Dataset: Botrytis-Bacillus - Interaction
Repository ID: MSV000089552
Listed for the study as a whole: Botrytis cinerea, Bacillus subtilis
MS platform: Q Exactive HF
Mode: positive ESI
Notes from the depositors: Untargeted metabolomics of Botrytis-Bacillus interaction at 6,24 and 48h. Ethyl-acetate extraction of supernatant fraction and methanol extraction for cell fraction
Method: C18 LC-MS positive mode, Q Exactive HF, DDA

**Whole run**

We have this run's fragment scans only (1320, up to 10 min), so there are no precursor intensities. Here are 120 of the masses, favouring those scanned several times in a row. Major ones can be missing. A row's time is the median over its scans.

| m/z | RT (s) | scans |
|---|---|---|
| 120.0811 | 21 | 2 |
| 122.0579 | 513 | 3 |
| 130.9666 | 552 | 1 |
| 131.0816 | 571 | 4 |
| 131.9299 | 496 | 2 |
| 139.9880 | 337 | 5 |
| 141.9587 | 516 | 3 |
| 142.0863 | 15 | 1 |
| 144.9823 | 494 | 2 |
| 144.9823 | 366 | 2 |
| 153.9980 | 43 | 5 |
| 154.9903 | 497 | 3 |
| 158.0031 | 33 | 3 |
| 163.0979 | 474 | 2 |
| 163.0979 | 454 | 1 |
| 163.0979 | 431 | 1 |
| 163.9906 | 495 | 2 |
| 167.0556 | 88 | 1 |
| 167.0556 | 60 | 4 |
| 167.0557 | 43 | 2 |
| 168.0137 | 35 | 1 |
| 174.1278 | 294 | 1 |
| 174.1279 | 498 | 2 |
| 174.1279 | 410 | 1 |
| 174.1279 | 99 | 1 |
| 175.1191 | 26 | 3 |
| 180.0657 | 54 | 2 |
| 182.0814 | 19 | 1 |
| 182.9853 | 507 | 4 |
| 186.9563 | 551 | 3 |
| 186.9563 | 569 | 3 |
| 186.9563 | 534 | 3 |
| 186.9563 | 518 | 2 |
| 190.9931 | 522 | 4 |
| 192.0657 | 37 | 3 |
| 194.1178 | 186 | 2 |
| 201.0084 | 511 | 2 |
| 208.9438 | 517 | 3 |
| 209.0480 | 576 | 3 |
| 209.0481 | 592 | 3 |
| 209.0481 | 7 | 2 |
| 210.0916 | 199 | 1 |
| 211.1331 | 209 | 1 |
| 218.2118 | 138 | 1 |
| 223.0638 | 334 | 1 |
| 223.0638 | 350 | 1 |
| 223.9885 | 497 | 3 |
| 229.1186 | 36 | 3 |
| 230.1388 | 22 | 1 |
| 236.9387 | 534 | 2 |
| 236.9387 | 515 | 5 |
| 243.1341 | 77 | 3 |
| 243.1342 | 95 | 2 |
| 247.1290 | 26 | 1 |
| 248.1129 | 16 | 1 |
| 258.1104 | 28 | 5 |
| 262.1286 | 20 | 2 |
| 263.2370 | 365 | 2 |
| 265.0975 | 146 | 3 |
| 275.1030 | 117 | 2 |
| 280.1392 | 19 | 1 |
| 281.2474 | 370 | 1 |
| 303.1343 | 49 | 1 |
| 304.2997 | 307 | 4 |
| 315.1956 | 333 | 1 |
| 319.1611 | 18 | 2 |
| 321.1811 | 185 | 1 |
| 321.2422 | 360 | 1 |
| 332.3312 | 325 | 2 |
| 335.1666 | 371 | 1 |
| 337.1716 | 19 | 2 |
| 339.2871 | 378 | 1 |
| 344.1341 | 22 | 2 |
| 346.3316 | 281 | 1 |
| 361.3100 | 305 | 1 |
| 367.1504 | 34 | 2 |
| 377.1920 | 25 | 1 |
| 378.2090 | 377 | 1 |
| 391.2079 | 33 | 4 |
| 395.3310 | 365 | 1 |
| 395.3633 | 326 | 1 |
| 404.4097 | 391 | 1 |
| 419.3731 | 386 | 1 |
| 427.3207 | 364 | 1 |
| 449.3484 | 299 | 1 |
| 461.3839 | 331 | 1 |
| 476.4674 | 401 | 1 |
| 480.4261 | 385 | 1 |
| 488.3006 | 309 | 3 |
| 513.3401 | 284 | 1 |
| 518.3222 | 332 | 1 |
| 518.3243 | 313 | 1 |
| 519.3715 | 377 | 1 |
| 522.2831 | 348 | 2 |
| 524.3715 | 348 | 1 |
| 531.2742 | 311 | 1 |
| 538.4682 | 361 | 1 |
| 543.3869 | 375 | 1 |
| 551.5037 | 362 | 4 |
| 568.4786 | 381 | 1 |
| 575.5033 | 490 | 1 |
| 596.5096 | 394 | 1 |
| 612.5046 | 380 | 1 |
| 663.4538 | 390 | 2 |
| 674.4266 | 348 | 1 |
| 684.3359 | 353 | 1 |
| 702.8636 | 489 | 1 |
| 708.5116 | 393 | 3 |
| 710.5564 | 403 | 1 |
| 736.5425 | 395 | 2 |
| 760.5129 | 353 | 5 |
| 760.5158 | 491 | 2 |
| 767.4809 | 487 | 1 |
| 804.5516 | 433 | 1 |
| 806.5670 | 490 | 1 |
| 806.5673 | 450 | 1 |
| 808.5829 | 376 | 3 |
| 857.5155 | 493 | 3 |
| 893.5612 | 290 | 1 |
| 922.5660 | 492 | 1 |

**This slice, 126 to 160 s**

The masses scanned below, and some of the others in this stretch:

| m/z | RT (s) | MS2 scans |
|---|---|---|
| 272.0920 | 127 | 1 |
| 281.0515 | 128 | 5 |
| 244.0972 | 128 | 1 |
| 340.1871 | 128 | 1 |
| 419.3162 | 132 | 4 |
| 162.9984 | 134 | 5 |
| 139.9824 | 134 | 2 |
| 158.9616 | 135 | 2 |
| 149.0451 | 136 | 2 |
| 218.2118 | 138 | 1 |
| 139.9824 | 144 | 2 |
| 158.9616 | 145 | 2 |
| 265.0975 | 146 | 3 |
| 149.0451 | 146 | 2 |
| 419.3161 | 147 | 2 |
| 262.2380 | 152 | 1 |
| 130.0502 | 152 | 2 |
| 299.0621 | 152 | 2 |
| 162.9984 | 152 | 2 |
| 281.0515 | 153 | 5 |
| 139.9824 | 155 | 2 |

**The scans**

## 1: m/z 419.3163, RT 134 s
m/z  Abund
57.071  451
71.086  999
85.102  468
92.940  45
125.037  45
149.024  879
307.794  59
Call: C26H43O4+; most likely C26H42O4 as [M+H]+. No structure assigned. (p = 0.98). Class: Benzene and substituted derivatives.
Peaks: 57.071 = C4H9+; 71.086 = C5H11+; 85.102 = C6H13+; 149.024 = C8H5O3+

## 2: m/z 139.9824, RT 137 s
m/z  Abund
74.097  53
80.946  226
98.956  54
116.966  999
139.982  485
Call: Likely inorganic or metal-containing ion. (p = 0.65)

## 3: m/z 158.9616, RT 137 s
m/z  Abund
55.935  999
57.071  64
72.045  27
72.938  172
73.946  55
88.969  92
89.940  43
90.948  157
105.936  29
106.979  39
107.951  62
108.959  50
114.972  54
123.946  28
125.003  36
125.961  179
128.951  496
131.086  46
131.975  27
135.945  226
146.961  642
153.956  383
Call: Likely salt cluster ion. (p = 0.80)

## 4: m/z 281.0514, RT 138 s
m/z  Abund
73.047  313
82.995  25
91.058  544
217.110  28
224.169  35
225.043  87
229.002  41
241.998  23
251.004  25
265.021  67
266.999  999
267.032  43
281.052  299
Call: Likely siloxane background ion. (p = 0.95)

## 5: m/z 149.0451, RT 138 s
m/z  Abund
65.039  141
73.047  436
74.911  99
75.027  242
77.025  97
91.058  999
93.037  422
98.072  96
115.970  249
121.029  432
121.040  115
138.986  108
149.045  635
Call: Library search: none. Formula: undetermined.

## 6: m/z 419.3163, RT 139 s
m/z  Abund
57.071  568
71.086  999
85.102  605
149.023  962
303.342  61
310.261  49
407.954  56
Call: C26H43O4+; most likely C26H42O4 as [M+H]+. No structure assigned. (p = 0.98). Class: Benzene and substituted derivatives.
Peaks: 57.071 = C4H9+; 71.086 = C5H11+; 85.102 = C6H13+; 149.023 = C8H5O3+

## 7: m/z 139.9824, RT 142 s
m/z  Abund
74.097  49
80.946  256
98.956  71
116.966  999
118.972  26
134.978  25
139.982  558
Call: Likely inorganic or metal-containing ion. (p = 0.80)

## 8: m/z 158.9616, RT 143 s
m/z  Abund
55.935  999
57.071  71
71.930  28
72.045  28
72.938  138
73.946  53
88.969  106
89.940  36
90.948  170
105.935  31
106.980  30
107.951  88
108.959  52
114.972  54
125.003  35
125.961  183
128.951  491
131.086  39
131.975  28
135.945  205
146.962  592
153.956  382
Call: Likely salt cluster ion. (p = 0.80)

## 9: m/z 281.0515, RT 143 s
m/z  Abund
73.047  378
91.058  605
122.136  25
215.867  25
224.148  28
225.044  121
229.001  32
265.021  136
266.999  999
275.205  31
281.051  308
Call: Likely siloxane background ion. (p = 0.95)

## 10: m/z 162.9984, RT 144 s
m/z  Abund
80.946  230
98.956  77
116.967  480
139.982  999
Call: Likely inorganic or metal-containing ion. (p = 0.80)

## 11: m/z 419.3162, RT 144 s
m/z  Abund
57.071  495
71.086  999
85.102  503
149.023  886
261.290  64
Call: C26H43O4+; most likely C26H42O4 as [M+H]+. No structure assigned. (p = 0.98).
Peaks: 57.071 = C4H9+; 71.086 = C5H11+; 85.102 = C6H13+; 149.023 = C8H5O3+

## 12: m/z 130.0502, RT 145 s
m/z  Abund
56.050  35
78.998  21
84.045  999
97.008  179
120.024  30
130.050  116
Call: C5H8NO3+; most likely C5H7NO3 as [M+H]+. No structure assigned. (p = 0.77).
Possible structures for C5H7NO3 [M+H]+ (probability): Pyroglutamic acid, O=C1CCC(C(=O)O)N1 27%; other 73%
Peaks: 84.045 = C4H6NO+ (CH2O2 lost); 130.050 = precursor

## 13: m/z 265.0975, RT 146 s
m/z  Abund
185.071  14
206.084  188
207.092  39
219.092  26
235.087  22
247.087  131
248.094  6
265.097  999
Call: [M+H]+ of C16H12N2O2, probably Perlolyrine, OCc1ccc(-c2nccc3c2[nH]c2ccccc23)o1. (p = 0.74).
Possible structures for C16H12N2O2 [M+H]+ (probability): Perlolyrine, OCc1ccc(-c2nccc3c2[nH]c2ccccc23)o1 74%; other 26%
Peaks: 185.071 = C11H9N2O+ (C5H4O lost); 206.084 = C14H10N2+•; 207.092 = C14H11N2+ (C2H2O2 lost); 219.092 = C15H11N2+ (CH2O2 lost); 235.087 = C15H11N2O+ (CH2O lost); 247.087 = C16H11N2O+ (H2O lost); 265.097 = precursor

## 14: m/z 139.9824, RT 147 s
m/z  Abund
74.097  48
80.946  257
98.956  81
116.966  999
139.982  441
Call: Likely inorganic or metal-containing ion. (p = 0.65)

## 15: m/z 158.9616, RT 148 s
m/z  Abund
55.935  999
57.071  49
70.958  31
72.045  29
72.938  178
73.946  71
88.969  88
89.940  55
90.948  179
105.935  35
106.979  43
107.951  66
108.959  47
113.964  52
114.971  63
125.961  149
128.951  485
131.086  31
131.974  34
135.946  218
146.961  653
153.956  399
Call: Likely salt cluster ion. (p = 0.80)

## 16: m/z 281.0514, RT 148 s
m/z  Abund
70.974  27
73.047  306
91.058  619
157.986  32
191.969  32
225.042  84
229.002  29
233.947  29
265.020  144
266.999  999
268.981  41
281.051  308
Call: Likely siloxane background ion. (p = 0.95)

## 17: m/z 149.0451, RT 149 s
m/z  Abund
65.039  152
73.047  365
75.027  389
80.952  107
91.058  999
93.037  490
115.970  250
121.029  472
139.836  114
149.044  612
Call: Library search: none. Formula: undetermined.

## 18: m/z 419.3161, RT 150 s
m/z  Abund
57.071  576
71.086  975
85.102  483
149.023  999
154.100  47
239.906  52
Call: C26H43O4+; most likely C26H42O4 as [M+H]+. No structure assigned. (p = 0.98). Class: Benzene and substituted derivatives.
Peaks: 57.071 = C4H9+; 71.086 = C5H11+; 85.102 = C6H13+; 149.023 = C8H5O3+

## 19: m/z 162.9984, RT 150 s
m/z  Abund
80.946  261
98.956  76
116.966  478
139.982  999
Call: Likely inorganic or metal-containing ion. (p = 0.80)

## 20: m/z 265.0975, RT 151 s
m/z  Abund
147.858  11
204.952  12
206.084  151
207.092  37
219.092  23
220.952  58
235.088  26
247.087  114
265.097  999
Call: [M+H]+ of C16H12N2O2, probably Perlolyrine, OCc1ccc(-c2nccc3c2[nH]c2ccccc23)o1. (p = 0.71).
Possible structures for C16H12N2O2 [M+H]+ (probability): Perlolyrine, OCc1ccc(-c2nccc3c2[nH]c2ccccc23)o1 71%; other 29%
Peaks: 206.084 = C14H10N2+•; 207.092 = C14H11N2+ (C2H2O2 lost); 219.092 = C15H11N2+ (CH2O2 lost); 235.088 = C15H11N2O+ (CH2O lost); 247.087 = C16H11N2O+ (H2O lost); 265.097 = precursor

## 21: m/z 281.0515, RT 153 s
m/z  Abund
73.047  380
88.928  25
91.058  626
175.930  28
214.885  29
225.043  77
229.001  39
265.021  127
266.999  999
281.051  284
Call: Likely siloxane background ion. (p = 0.95)

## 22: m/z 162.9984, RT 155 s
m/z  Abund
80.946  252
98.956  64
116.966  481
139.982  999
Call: Likely inorganic or metal-containing ion. (p = 0.80)

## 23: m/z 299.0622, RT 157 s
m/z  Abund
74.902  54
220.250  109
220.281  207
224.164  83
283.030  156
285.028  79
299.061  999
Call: Best ion formula, uncertain: C12H16N2O3PS+. This scan alone may not settle the call.

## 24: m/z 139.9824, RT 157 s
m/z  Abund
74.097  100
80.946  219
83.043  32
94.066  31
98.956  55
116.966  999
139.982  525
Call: Likely inorganic or metal-containing ion. (p = 0.80)

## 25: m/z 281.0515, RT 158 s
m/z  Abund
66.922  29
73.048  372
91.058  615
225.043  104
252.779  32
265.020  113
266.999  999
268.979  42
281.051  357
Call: Likely siloxane background ion. (p = 0.95)

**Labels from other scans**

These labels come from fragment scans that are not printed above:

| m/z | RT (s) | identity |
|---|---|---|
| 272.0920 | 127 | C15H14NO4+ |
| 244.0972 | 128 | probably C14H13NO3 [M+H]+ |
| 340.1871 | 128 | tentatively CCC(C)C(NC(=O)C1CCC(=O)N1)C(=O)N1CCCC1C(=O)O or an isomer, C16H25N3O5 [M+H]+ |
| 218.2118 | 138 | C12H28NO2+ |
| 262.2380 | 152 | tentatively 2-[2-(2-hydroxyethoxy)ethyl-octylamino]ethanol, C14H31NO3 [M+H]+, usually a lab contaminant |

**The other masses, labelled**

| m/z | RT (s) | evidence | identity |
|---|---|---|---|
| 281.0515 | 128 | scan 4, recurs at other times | probably a siloxane background ion (perhaps background, or a peak's tail) |
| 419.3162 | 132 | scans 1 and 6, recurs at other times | probably C26H42O4 [M+H]+ (perhaps background, or a peak's tail) |
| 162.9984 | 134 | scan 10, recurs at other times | probably an inorganic or metal-containing ion (perhaps background, or a peak's tail) |
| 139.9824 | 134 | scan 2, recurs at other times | probably an inorganic or metal-containing ion (perhaps background, or a peak's tail) |
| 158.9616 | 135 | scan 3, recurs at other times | probably a salt cluster ion (perhaps background, or a peak's tail) |
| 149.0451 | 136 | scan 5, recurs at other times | unknown (perhaps background, or a peak's tail) |
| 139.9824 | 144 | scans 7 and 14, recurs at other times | probably an inorganic or metal-containing ion (perhaps background, or a peak's tail) |
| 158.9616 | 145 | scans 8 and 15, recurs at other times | probably a salt cluster ion (perhaps background, or a peak's tail) |
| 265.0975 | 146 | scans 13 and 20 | likely Perlolyrine, C16H12N2O2 [M+H]+ |
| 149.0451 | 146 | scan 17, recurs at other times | unknown (perhaps background, or a peak's tail) |
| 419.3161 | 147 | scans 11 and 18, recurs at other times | probably C26H42O4 [M+H]+ (perhaps background, or a peak's tail) |
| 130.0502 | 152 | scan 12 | probably C5H7NO3 [M+H]+ |
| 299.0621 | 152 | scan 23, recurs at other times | tentatively C12H16N2O3PS+ (perhaps background, or a peak's tail) |
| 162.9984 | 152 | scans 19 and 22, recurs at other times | probably an inorganic or metal-containing ion (perhaps background, or a peak's tail) |
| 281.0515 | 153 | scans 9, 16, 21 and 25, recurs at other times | probably a siloxane background ion (perhaps background, or a peak's tail) |
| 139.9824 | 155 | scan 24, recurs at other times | probably an inorganic or metal-containing ion (perhaps background, or a peak's tail) |